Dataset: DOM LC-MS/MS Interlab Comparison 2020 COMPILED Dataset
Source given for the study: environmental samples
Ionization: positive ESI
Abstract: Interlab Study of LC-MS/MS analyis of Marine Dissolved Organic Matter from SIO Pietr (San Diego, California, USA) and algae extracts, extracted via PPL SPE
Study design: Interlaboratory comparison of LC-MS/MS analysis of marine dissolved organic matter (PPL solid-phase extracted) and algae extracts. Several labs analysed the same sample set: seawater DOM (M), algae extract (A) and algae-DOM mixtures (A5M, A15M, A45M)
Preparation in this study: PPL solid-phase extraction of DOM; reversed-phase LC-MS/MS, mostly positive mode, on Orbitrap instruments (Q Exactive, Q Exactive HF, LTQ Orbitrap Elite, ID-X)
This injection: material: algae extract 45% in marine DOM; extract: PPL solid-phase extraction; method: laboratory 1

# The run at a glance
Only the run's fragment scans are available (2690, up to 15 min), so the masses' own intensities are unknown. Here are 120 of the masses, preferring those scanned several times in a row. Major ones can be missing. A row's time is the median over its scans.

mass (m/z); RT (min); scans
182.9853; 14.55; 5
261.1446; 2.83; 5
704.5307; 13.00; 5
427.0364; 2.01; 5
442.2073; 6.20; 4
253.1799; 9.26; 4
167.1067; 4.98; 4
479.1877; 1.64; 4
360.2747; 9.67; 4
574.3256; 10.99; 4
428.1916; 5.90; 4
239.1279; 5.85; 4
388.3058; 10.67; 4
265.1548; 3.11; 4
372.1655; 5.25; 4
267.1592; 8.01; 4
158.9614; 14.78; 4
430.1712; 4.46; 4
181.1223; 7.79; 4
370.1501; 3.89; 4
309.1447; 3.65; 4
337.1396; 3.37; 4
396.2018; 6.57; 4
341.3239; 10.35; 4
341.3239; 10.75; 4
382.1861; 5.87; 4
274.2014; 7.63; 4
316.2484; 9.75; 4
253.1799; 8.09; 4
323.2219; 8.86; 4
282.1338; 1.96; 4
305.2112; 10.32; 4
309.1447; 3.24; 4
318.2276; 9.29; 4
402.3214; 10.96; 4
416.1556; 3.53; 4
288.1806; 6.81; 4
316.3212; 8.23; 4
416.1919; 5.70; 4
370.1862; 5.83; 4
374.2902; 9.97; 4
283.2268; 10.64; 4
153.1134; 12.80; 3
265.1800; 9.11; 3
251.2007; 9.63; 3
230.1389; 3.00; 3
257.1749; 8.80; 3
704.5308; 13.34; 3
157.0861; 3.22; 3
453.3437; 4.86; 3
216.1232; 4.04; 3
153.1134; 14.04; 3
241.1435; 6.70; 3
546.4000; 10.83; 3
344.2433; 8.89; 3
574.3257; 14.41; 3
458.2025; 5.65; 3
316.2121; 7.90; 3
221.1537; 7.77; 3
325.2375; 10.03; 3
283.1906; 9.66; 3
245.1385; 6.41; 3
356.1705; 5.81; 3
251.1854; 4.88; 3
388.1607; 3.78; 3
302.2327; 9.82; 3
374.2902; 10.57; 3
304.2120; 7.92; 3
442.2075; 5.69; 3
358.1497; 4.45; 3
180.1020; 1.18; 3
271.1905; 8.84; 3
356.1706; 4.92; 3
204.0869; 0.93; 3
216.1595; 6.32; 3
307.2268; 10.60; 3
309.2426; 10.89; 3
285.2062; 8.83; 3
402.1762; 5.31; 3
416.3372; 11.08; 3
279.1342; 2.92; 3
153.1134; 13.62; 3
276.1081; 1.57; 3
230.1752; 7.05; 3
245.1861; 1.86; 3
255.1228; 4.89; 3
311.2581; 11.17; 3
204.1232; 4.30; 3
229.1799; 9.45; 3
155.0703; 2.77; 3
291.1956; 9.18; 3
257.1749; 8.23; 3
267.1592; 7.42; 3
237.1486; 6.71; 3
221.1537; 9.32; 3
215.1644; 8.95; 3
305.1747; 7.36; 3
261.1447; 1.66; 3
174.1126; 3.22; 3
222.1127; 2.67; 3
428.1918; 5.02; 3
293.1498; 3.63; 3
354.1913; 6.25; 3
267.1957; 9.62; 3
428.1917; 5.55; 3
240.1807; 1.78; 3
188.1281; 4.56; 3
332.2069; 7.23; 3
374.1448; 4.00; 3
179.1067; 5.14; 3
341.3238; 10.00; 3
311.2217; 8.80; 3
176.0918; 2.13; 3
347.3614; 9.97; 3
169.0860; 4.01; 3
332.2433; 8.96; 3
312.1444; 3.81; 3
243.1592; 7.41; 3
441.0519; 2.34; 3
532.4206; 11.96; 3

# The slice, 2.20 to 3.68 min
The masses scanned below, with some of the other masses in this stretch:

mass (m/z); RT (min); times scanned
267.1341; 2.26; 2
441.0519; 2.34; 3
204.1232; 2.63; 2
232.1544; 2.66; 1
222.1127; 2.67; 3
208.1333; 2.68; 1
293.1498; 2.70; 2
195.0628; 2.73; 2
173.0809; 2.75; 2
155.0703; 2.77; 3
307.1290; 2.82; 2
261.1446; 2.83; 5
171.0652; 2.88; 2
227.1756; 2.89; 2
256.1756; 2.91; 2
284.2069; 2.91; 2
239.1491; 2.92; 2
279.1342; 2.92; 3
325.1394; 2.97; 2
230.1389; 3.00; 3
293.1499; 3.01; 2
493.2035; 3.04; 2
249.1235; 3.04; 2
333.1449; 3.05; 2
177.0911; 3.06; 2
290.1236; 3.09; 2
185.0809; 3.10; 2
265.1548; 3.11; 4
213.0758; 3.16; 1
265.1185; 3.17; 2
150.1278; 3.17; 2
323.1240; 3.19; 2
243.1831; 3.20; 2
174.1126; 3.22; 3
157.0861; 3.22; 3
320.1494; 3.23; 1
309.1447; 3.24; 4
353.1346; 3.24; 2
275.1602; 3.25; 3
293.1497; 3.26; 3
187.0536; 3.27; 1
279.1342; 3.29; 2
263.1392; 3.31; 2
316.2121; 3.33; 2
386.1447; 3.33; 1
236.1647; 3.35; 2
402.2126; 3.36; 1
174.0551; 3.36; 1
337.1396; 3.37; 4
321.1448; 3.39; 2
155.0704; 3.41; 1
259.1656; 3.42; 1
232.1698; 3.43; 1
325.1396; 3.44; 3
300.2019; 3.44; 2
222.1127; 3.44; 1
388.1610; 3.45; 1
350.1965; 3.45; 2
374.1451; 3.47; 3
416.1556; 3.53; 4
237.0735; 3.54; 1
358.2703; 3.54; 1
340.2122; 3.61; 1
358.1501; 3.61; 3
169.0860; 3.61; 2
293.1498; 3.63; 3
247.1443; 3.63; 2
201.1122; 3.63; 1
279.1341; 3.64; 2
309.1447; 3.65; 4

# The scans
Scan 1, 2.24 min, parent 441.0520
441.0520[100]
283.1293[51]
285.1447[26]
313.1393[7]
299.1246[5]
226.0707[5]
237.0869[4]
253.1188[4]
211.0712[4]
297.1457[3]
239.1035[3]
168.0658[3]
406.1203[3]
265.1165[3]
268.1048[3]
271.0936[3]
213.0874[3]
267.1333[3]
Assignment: By mass alone: 168.0658 C8H10NO3+. No formula scored well. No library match.

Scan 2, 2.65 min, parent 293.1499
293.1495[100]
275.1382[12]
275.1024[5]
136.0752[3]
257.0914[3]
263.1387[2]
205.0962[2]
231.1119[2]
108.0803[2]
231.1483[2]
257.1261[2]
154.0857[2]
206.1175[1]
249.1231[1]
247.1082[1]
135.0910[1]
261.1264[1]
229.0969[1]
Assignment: Composition C15H21N2O4+; not identified further.

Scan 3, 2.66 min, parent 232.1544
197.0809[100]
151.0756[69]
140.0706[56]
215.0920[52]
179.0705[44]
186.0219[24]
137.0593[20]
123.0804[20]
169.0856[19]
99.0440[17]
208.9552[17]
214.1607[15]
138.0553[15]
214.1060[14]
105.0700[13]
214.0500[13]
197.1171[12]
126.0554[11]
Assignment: Tentative composition C11H22NO4+. This spectrum alone may not be enough to confirm it.

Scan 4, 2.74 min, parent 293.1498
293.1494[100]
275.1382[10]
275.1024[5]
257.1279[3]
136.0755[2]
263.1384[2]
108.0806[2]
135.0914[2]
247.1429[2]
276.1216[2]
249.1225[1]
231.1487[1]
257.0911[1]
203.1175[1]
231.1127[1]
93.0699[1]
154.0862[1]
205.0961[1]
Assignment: Composition C15H21N2O4+; not identified further.

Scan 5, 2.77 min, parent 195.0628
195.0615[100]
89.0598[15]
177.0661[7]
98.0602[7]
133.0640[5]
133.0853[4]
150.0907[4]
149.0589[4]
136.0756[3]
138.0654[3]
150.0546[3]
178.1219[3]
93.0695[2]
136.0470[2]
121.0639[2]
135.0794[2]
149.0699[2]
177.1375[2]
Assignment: Likely formula C8H12O4 ([M+Na]+, ion C8H12NaO4+).

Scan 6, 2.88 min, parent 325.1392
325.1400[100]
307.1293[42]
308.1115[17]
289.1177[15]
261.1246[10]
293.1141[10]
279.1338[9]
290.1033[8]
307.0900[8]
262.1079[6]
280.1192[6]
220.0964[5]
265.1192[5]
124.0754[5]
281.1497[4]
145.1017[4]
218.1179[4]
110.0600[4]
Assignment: Likely formula C15H20N2O6 ([M+H]+, ion C15H21N2O6+).
Peak formulas, by exact mass:
325.1400 C15H21N2O6+ precursor
307.1293 C15H19N2O5+ (loss of H2O)
293.1141 C14H17N2O5+ (loss of CH4O)
290.1033 C15H16NO5+ (loss of H2O + NH3)
289.1177 C15H17N2O4+ (loss of 2 H2O)
281.1497 C14H21N2O4+ (loss of CO2)
280.1192 C14H18NO5+ (loss of CH3NO)
279.1338 C14H19N2O4+ (loss of CH2O2)
265.1192 C13H17N2O4+ (loss of C2H4O2)
262.1079 C14H16NO4+ (loss of CH5NO2)
261.1246 C14H17N2O3+ (loss of CH2O2 + H2O)
220.0964 C12H14NO3+ (loss of C3H7NO3)
218.1179 C13H16NO2+ (loss of C2H5NO4)
145.1017 C11H13+ (loss of C4H8N2O6)
124.0754 C7H10NO+
110.0600 C6H8NO+

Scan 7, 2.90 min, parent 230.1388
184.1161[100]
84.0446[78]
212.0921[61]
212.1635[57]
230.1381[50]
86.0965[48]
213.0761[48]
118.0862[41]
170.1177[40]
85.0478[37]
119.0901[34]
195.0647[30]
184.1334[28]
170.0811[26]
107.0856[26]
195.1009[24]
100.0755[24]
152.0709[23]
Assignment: Likely formula C11H19NO4 ([M+H]+, ion C11H20NO4+).
Peak formulas, by exact mass:
230.1381 C11H20NO4+ precursor
195.1009 C11H15O3+ (loss of H2O + NH3)
184.1334 C10H18NO2+ (loss of CH2O2)
170.1177 C9H16NO2+ (loss of C2H4O2)
170.0811 C8H12NO3+ (loss of C3H8O)
152.0709 C8H10NO2+
118.0862 C5H12NO2+ (loss of C6H8O2)
107.0856 C8H11+ (loss of C3H9NO4)
100.0755 C5H10NO+ (loss of C6H10O3)
86.0965 C5H12N+ (loss of C6H8O4)
84.0446 C4H6NO+ (loss of C7H14O3)

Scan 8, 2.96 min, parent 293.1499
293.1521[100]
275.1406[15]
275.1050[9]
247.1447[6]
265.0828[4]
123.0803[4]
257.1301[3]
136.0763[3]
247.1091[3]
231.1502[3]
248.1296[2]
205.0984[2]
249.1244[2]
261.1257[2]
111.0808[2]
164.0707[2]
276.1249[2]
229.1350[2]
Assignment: Precursor loses H2O to 275.1406, CH3NO to 248.1296, CH2O2 to 247.1447, C2H6O to 247.1091. By mass alone: 136.0763 C8H10NO+, 123.0803 C8H11O+, 111.0808 C7H11O+. Possible markers: 136.0763 (tyrosine immonium). No formula scored well. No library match.

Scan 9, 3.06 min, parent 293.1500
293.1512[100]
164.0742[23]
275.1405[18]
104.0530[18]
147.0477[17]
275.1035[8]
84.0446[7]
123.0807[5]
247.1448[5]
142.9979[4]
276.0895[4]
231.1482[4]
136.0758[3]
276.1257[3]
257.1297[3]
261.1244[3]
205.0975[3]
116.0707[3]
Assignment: Tentative composition C15H21N2O4+.

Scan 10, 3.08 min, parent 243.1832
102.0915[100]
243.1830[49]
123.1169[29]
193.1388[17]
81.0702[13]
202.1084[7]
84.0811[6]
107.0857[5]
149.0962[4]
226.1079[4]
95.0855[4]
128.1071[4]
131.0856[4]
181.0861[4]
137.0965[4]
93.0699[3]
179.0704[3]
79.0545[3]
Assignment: By mass alone: 123.1169 C9H15+, 107.0857 C8H11+, 102.0915 C5H12NO+, 84.0811 C5H10N+, 81.0702 C6H9+. No formula scored well. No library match.

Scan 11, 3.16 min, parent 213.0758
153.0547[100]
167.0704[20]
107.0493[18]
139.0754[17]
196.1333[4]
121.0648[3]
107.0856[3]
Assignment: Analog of Papyracillic acid A (C=C1C(C)C(C)(O)OC12OC(=O)C=C2OC); mass difference -14.0157, -CH2. That gives C10H12O5 ([M+H]+). Treat the relationship as a lead only.
Peak formulas, by exact mass:
167.0704 C9H11O3+ (loss of CH2O2)
153.0547 C8H9O3+ (loss of C2H4O2)
139.0754 C8H11O2+ (loss of C2H2O3)
121.0648 C8H9O+ (loss of C2H4O4)
107.0493 C7H7O+ (loss of C3H6O4)

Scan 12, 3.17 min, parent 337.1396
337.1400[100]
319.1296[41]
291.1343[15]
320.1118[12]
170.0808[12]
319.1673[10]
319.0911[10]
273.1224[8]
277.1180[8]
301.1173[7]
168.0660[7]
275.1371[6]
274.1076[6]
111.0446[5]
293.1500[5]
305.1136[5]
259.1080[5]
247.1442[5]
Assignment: Likely formula C16H20N2O6 ([M+H]+, ion C16H21N2O6+).
Peak formulas, by exact mass:
337.1400 C16H21N2O6+ precursor
319.1296 C16H19N2O5+ (loss of H2O)
305.1136 C15H17N2O5+ (loss of CH4O)
293.1500 C15H21N2O4+ (loss of CO2)
291.1343 C15H19N2O4+ (loss of CH2O2)
277.1180 C14H17N2O4+ (loss of C2H4O2)
274.1076 C15H16NO4+ (loss of CH5NO2)
259.1080 C14H15N2O3+ (loss of C2H6O3)
247.1442 C14H19N2O2+ (loss of C2H2O4)
170.0808 C8H12NO3+ (loss of C8H9NO3)
168.0660 C8H10NO3+ (loss of C8H11NO3)
111.0446 C6H7O2+

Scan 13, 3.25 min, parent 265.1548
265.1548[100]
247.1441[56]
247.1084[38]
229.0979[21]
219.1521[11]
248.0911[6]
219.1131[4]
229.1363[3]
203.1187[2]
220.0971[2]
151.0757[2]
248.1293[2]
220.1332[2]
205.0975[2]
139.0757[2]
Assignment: Composition C14H21N2O3+; not identified further. This scan alone may not settle the call.

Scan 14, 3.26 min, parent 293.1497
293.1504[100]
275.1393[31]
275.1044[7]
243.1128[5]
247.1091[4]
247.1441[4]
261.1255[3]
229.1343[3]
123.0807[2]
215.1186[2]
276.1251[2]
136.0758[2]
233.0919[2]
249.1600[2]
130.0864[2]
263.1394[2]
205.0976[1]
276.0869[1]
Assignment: Tentatively Epiderstatin, CC1CC(C)C(O)=NC1=CC(=O)CC1CC(=O)N=C(O)C1 (C15H20N2O4, [M+H]+).
Peak formulas, by exact mass:
293.1504 C15H21N2O4+ precursor
275.1393 C15H19N2O3+ (loss of H2O)
263.1394 C14H19N2O3+ (loss of CH2O)
249.1600 C14H21N2O2+ (loss of CO2)
247.1441 C14H19N2O2+ (loss of CH2O2)
243.1128 C14H15N2O2+
233.0919 C12H13N2O3+ (loss of C3H8O)
229.1343 C14H17N2O+ (loss of CH2O2 + H2O)
215.1186 C13H15N2O+ (loss of C2H6O3)
205.0976 C11H13N2O2+ (loss of C4H8O2)
136.0758 C8H10NO+ (loss of C7H11NO3)
130.0864 C6H12NO2+ (loss of C9H9NO2)
123.0807 C8H11O+ (loss of C7H10N2O3)
Possible structures for C15H20N2O4 [M+H]+ (probability):
Epiderstatin, CC1CC(C)C(O)=NC1=CC(=O)CC1CC(=O)N=C(O)C1, p=0.52
CC1(C)CC(=N)C(=C(O)CC2CC(=O)NC(=O)C2)C(=O)C1, p=0.03
none of these, p=0.45

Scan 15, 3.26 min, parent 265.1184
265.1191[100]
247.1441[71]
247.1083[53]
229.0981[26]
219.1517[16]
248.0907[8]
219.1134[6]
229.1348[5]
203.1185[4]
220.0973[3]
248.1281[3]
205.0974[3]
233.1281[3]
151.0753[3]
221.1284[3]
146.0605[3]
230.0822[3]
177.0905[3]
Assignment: Composition C13H17N2O4+; not identified further.

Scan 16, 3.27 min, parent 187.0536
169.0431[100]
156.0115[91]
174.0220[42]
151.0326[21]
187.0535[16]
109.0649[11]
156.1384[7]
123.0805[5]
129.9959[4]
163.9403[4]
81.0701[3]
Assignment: Likely formula C7H10N2O2S ([M+H]+, ion C7H11N2O2S+).
Peak formulas, by exact mass:
187.0535 C7H11N2O2S+ precursor
169.0431 C7H9N2OS+ (loss of H2O)
156.0115 C6H6NO2S+ (loss of CH5N)
151.0326 C7H7N2S+ (loss of 2 H2O)
129.9959 C4H4NO2S+ (loss of C3H7N)
109.0649 C7H9O+ (loss of H2N2OS)
Possible structures for C7H10N2O2S [M+H]+ (probability):
2-(1-hydroxyethyl)-N-methyl-1,3-thiazole-4-carboxamide, CNC(=O)c1csc(C(C)O)n1, p=0.47
none of these, p=0.53

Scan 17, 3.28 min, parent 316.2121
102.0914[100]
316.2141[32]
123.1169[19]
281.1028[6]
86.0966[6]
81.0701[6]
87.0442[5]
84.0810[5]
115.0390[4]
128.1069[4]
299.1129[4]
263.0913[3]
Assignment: Likely formula C16H29NO5 ([M+H]+, ion C16H30NO5+).
Peak formulas, by exact mass:
316.2141 C16H30NO5+ precursor
123.1169 C9H15+ (loss of C7H15NO5)
115.0390 C5H7O3+
102.0914 C5H12NO+
87.0442 C4H7O2+
86.0966 C5H12N+
84.0810 C5H10N+
81.0701 C6H9+

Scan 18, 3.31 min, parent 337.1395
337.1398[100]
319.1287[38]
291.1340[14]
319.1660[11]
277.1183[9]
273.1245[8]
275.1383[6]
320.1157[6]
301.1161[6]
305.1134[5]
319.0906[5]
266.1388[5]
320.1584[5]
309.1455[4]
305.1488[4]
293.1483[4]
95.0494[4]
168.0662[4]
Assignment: Tentative composition C16H21N2O6+.
Peak formulas, by exact mass:
337.1398 C16H21N2O6+ precursor
319.1287 C16H19N2O5+ (loss of H2O)
309.1455 C15H21N2O5+ (loss of CO)
305.1134 C15H17N2O5+ (loss of CH4O)
291.1340 C15H19N2O4+ (loss of CH2O2)
277.1183 C14H17N2O4+ (loss of C2H4O2)
273.1245 C15H17N2O3+ (loss of CH2O2 + H2O)
266.1388 C14H20NO4+ (loss of C2HNO2)
168.0662 C8H10NO3+ (loss of C8H11NO3)
95.0494 C6H7O+
Possible structures for C16H20N2O6 [M+H]+ (probability):
Pyriferine C, COc1ccc(C)c(C(=O)C2(C)N=C(O)CCC(N)C(=O)O2)c1O, p=0.06
3,4-bis(4-isocyanatobutyl)hexa-2,4-dienedioic acid, O=C=NCCCCC(=CC(=O)O)C(=CC(=O)O)CCCCN=C=O, p=0.04
none of these, p=0.90

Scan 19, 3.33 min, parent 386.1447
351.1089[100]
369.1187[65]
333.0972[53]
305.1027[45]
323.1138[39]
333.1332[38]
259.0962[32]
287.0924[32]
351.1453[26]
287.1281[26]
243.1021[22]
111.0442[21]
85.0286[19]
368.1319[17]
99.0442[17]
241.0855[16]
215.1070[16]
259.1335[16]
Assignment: Composition C17H24NO9+; not identified further.
Peak formulas, by exact mass:
369.1187 C17H21O9+ (loss of NH3)
351.1089 C17H19O8+ (loss of H2O + NH3)
333.0972 C17H17O7+ (loss of 2 H2O + NH3)
323.1138 C16H19O7+ (loss of CH5NO2)
305.1027 C16H17O6+
287.0924 C16H15O5+
259.1335 C16H19O3+ (loss of CH5NO6)
259.0962 C15H15O4+
243.1021 C15H15O3+
241.0855 C15H13O3+
215.1070 C14H15O2+ (loss of C3H9NO7)
111.0442 C6H7O2+
99.0442 C5H7O2+
85.0286 C4H5O2+

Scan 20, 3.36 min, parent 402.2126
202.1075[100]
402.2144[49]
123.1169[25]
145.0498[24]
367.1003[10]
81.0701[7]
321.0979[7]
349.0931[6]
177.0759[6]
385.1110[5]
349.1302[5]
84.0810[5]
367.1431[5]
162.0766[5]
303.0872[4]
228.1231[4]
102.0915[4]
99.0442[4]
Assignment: Likely formula C19H31NO8 ([M+H]+, ion C19H32NO8+). Class: Carboxylic acids and derivatives.
Peak formulas, by exact mass:
402.2144 C19H32NO8+ precursor
228.1231 C11H18NO4+ (loss of C8H14O4)
202.1075 C9H16NO4+
177.0759 C7H13O5+
162.0766 C6H12NO4+
145.0498 C6H9O4+
123.1169 C9H15+
102.0915 C5H12NO+
99.0442 C5H7O2+
84.0810 C5H10N+
81.0701 C6H9+
Possible structures for C19H31NO8 [M+H]+ (probability):
CC1(C)CC(OC(=O)CCC(=O)O)CC(C)(C)N1CCOC(=O)CCC(=O)O (in silico), p=0.22
none of these, p=0.78

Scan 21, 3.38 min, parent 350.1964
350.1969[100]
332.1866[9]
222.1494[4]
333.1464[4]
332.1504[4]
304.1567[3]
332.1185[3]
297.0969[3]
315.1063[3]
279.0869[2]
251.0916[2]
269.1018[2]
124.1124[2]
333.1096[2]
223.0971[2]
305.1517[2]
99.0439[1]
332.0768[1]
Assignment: Likely formula C19H27NO5 ([M+H]+, ion C19H28NO5+).
Peak formulas, by exact mass:
350.1969 C19H28NO5+ precursor
332.1866 C19H26NO4+ (loss of H2O)
251.0916 C13H15O5+ (loss of C6H13N)
223.0971 C12H15O4+ (loss of C7H13NO)
222.1494 C13H20NO2+ (loss of C6H8O3)
124.1124 C8H14N+
99.0439 C5H7O2+

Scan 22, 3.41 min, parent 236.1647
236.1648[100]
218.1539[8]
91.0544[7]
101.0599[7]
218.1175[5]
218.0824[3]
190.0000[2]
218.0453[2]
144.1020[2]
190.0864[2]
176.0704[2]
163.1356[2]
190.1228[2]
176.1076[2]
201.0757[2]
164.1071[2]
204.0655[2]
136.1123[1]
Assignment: Likely formula C14H21NO2 ([M+H]+, ion C14H22NO2+).
Peak formulas, by exact mass:
236.1648 C14H22NO2+ precursor
218.1539 C14H20NO+ (loss of H2O)
190.1228 C12H16NO+ (loss of C2H6O)
176.1076 C11H14NO+ (loss of C3H8O)
164.1071 C10H14NO+ (loss of C4H8O)
163.1356 C11H17N+•
144.1020 C7H14NO2+ (loss of C7H8)
136.1123 C9H14N+ (loss of C5H8O2)
101.0599 C5H9O2+ (loss of C9H13N)
91.0544 C7H7+ (loss of C7H15NO2)
Possible structures for C14H21NO2 [M+H]+ (probability):
5-(3-phenylpropylamino)pentanoic acid, O=C(O)CCCCNCCCc1ccccc1, p=0.38
none of these, p=0.62

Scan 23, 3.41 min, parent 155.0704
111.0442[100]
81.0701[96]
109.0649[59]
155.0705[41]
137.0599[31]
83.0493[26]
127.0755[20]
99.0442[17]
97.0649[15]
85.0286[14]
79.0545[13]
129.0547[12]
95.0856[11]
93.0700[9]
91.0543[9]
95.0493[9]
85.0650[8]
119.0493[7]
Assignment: Composition C8H11O3+; not identified further.
Peak formulas, by exact mass:
155.0705 C8H11O3+ precursor
137.0599 C8H9O2+ (loss of H2O)
129.0547 C6H9O3+ (loss of C2H2)
127.0755 C7H11O2+ (loss of CO)
119.0493 C8H7O+ (loss of 2 H2O)
111.0442 C6H7O2+ (loss of C2H4O)
109.0649 C7H9O+ (loss of CH2O2)
99.0442 C5H7O2+ (loss of C3H4O)
97.0649 C6H9O+ (loss of C2H2O2)
95.0493 C6H7O+ (loss of C2H4O2)
93.0700 C7H9+ (loss of CH2O3)
91.0543 C7H7+ (loss of CH2O2 + H2O)
85.0650 C5H9O+ (loss of C3H2O2)
85.0286 C4H5O2+ (loss of C4H6O)
83.0493 C5H7O+ (loss of C3H4O2)
81.0701 C6H9+ (loss of C2H2O3)
79.0545 C6H7+ (loss of C2H4O3)

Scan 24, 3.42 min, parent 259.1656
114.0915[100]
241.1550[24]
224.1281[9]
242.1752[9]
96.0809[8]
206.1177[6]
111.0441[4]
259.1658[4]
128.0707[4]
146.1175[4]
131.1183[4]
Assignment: Likely formula C12H22N2O4 ([M+H]+, ion C12H23N2O4+). Class: Fatty Acyls.
Peak formulas, by exact mass:
259.1658 C12H23N2O4+ precursor
241.1550 C12H21N2O3+ (loss of H2O)
224.1281 C12H18NO3+ (loss of H2O + NH3)
206.1177 C12H16NO2+ (loss of 2 H2O + NH3)
114.0915 C6H12NO+ (loss of C6H11NO3)
111.0441 C6H7O2+ (loss of C6H16N2O2)
96.0809 C6H10N+ (loss of C6H13NO4)
Possible structures for C12H22N2O4 [M+H]+ (probability):
NC(=O)CCCCCNC(=O)CCCCC(=O)O (in silico), p=0.15
none of these, p=0.85

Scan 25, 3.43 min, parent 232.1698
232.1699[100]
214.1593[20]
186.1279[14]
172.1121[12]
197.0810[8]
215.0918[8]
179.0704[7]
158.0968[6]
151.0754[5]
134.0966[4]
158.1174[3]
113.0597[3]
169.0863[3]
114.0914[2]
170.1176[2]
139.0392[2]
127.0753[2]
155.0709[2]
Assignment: Composition C15H22NO+; not identified further.
Peak formulas, by exact mass:
232.1699 C15H22NO+ precursor
214.1593 C15H20N+ (loss of H2O)
186.1279 C13H16N+ (loss of C2H6O)
172.1121 C12H14N+ (loss of C3H8O)
158.0968 C11H12N+ (loss of C4H10O)
134.0966 C9H12N+ (loss of C6H10O)
114.0914 C6H12NO+ (loss of C9H10)

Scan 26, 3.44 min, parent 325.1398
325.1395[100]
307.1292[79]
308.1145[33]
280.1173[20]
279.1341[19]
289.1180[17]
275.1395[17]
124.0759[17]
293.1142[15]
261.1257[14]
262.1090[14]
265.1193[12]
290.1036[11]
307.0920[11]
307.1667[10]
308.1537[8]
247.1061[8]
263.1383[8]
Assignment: Likely formula C15H20N2O6 ([M+H]+, ion C15H21N2O6+).
Peak formulas, by exact mass:
325.1395 C15H21N2O6+ precursor
307.1292 C15H19N2O5+ (loss of H2O)
293.1142 C14H17N2O5+ (loss of CH4O)
290.1036 C15H16NO5+ (loss of H2O + NH3)
289.1180 C15H17N2O4+ (loss of 2 H2O)
280.1173 C14H18NO5+ (loss of CH3NO)
279.1341 C14H19N2O4+ (loss of CH2O2)
265.1193 C13H17N2O4+ (loss of C2H4O2)
263.1383 C14H19N2O3+ (loss of CH2O3)
124.0759 C7H10NO+

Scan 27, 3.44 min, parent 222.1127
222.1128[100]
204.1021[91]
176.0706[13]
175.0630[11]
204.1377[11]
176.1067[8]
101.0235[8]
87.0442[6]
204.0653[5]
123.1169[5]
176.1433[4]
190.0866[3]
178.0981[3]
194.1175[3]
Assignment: Composition C12H16NO3+; not identified further.
Peak formulas, by exact mass:
222.1128 C12H16NO3+ precursor
204.1021 C12H14NO2+ (loss of H2O)
176.1067 C11H14NO+ (loss of CH2O2)
176.0706 C10H10NO2+ (loss of C2H6O)
175.0630 C10H9NO2+•
123.1169 C9H15+ (loss of C3HNO3)
101.0235 C4H5O3+ (loss of C8H11N)
87.0442 C4H7O2+ (loss of C8H9NO)

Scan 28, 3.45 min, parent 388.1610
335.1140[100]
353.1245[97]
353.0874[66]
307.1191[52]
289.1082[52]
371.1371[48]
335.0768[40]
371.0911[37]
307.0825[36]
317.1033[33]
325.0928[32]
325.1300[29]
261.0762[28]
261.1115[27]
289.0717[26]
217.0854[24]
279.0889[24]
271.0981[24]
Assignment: Likely formula C17H22O9 ([M+NH4]+, ion C17H26NO9+).

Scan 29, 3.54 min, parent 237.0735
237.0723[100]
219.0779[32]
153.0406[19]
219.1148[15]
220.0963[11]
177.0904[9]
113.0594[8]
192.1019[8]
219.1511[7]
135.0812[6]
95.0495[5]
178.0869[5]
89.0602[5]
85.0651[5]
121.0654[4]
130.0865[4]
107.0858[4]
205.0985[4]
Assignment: Composition C10H14NaO5+; not identified further. This ion alone may not settle the call.

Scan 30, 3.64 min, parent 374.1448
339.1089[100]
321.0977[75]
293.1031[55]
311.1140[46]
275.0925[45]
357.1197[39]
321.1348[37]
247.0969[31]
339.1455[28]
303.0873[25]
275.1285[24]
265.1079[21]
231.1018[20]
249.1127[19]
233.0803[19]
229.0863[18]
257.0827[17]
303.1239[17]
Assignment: Likely formula C16H20O9 ([M+NH4]+, ion C16H24NO9+).
Peak formulas, by exact mass:
339.1089 C16H19O8+ (loss of H2O + NH3)
321.0977 C16H17O7+ (loss of 2 H2O + NH3)
303.0873 C16H15O6+
293.1031 C15H17O6+
275.0925 C15H15O5+
265.1079 C14H17O5+ (loss of C2H7NO4)
249.1127 C14H17O4+ (loss of C2H7NO5)
247.0969 C14H15O4+
233.0803 C13H13O4+
231.1018 C14H15O3+
229.0863 C14H13O3+

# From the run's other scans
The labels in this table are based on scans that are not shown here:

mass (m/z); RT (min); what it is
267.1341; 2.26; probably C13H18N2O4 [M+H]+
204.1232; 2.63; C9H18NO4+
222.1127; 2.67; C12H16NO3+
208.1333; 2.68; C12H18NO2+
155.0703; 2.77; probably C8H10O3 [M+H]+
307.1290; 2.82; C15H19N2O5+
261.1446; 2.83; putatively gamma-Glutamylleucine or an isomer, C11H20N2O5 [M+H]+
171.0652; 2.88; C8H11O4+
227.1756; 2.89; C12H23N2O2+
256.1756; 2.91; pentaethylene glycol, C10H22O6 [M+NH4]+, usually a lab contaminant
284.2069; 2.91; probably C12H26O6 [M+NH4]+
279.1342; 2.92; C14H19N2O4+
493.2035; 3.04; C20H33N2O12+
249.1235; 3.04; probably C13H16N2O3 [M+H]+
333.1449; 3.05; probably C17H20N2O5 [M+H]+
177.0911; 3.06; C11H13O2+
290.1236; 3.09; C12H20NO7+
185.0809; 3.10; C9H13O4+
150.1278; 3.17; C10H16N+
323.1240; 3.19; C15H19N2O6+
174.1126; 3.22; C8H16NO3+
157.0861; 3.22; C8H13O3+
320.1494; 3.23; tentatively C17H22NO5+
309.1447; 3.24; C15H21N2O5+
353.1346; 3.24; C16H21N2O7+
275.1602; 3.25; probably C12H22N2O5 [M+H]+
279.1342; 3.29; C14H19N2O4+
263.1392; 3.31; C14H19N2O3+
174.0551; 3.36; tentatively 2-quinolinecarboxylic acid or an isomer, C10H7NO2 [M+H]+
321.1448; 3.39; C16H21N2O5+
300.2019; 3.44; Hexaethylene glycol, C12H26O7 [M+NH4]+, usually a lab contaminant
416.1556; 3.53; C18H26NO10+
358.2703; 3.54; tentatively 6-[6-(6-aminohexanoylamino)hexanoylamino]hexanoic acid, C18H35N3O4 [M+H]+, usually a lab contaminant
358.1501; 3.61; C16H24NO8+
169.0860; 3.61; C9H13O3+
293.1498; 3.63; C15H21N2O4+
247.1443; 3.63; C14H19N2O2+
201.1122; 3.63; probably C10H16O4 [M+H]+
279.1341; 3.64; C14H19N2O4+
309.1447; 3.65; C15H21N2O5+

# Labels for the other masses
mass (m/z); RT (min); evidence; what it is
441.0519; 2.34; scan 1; no label
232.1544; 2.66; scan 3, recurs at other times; tentatively C11H22NO4+ (perhaps background, or a peak's tail)
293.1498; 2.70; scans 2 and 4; probably C15H21N2O4+
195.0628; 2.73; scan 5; probably C8H12O4 [M+Na]+
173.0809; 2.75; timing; probably [M+H]+ of the molecule that gives 195.0628 (C8H12O4)
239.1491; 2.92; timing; probably [M+H]+ of the molecule that gives 256.1756 (pentaethylene glycol), usually a lab contaminant
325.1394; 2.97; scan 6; probably C15H20N2O6 [M+H]+
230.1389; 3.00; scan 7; probably C11H19NO4 [M+H]+
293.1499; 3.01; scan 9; tentatively C15H21N2O4+
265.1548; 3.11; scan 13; probably C14H21N2O3+
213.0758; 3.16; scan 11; probably C10H12O5 [M+H]+
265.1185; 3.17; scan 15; probably C13H17N2O4+
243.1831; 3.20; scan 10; no label
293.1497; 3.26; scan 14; tentatively Epiderstatin, C15H20N2O4 [M+H]+
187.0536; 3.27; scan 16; probably C7H10N2O2S [M+H]+
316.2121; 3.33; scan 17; probably C16H29NO5 [M+H]+
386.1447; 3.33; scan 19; C17H24NO9+
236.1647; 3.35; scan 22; probably C14H21NO2 [M+H]+
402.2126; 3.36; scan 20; probably C19H31NO8 [M+H]+
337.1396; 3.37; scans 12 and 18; probably C16H20N2O6 [M+H]+
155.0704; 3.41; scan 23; C8H11O3+
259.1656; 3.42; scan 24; probably C12H22N2O4 [M+H]+
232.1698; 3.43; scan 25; C15H22NO+
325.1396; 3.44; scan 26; probably C15H20N2O6 [M+H]+
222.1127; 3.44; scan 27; C12H16NO3+
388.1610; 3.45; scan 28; probably C17H22O9 [M+NH4]+
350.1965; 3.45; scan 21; probably C19H27NO5 [M+H]+
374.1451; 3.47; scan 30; probably C16H20O9 [M+NH4]+
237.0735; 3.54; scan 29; probably C10H14NaO5+
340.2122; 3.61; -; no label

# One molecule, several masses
- At 2.73 min, 2 masses probably come from one molecule, C8H12O4: 195.0628 [M+Na]+ and 173.0809 [M+H]+.
- At 2.91 min, 2 masses probably come from one molecule, pentaethylene glycol (C10H22O6), usually a lab contaminant: 256.1756 [M+NH4]+ and 239.1491 [M+H]+.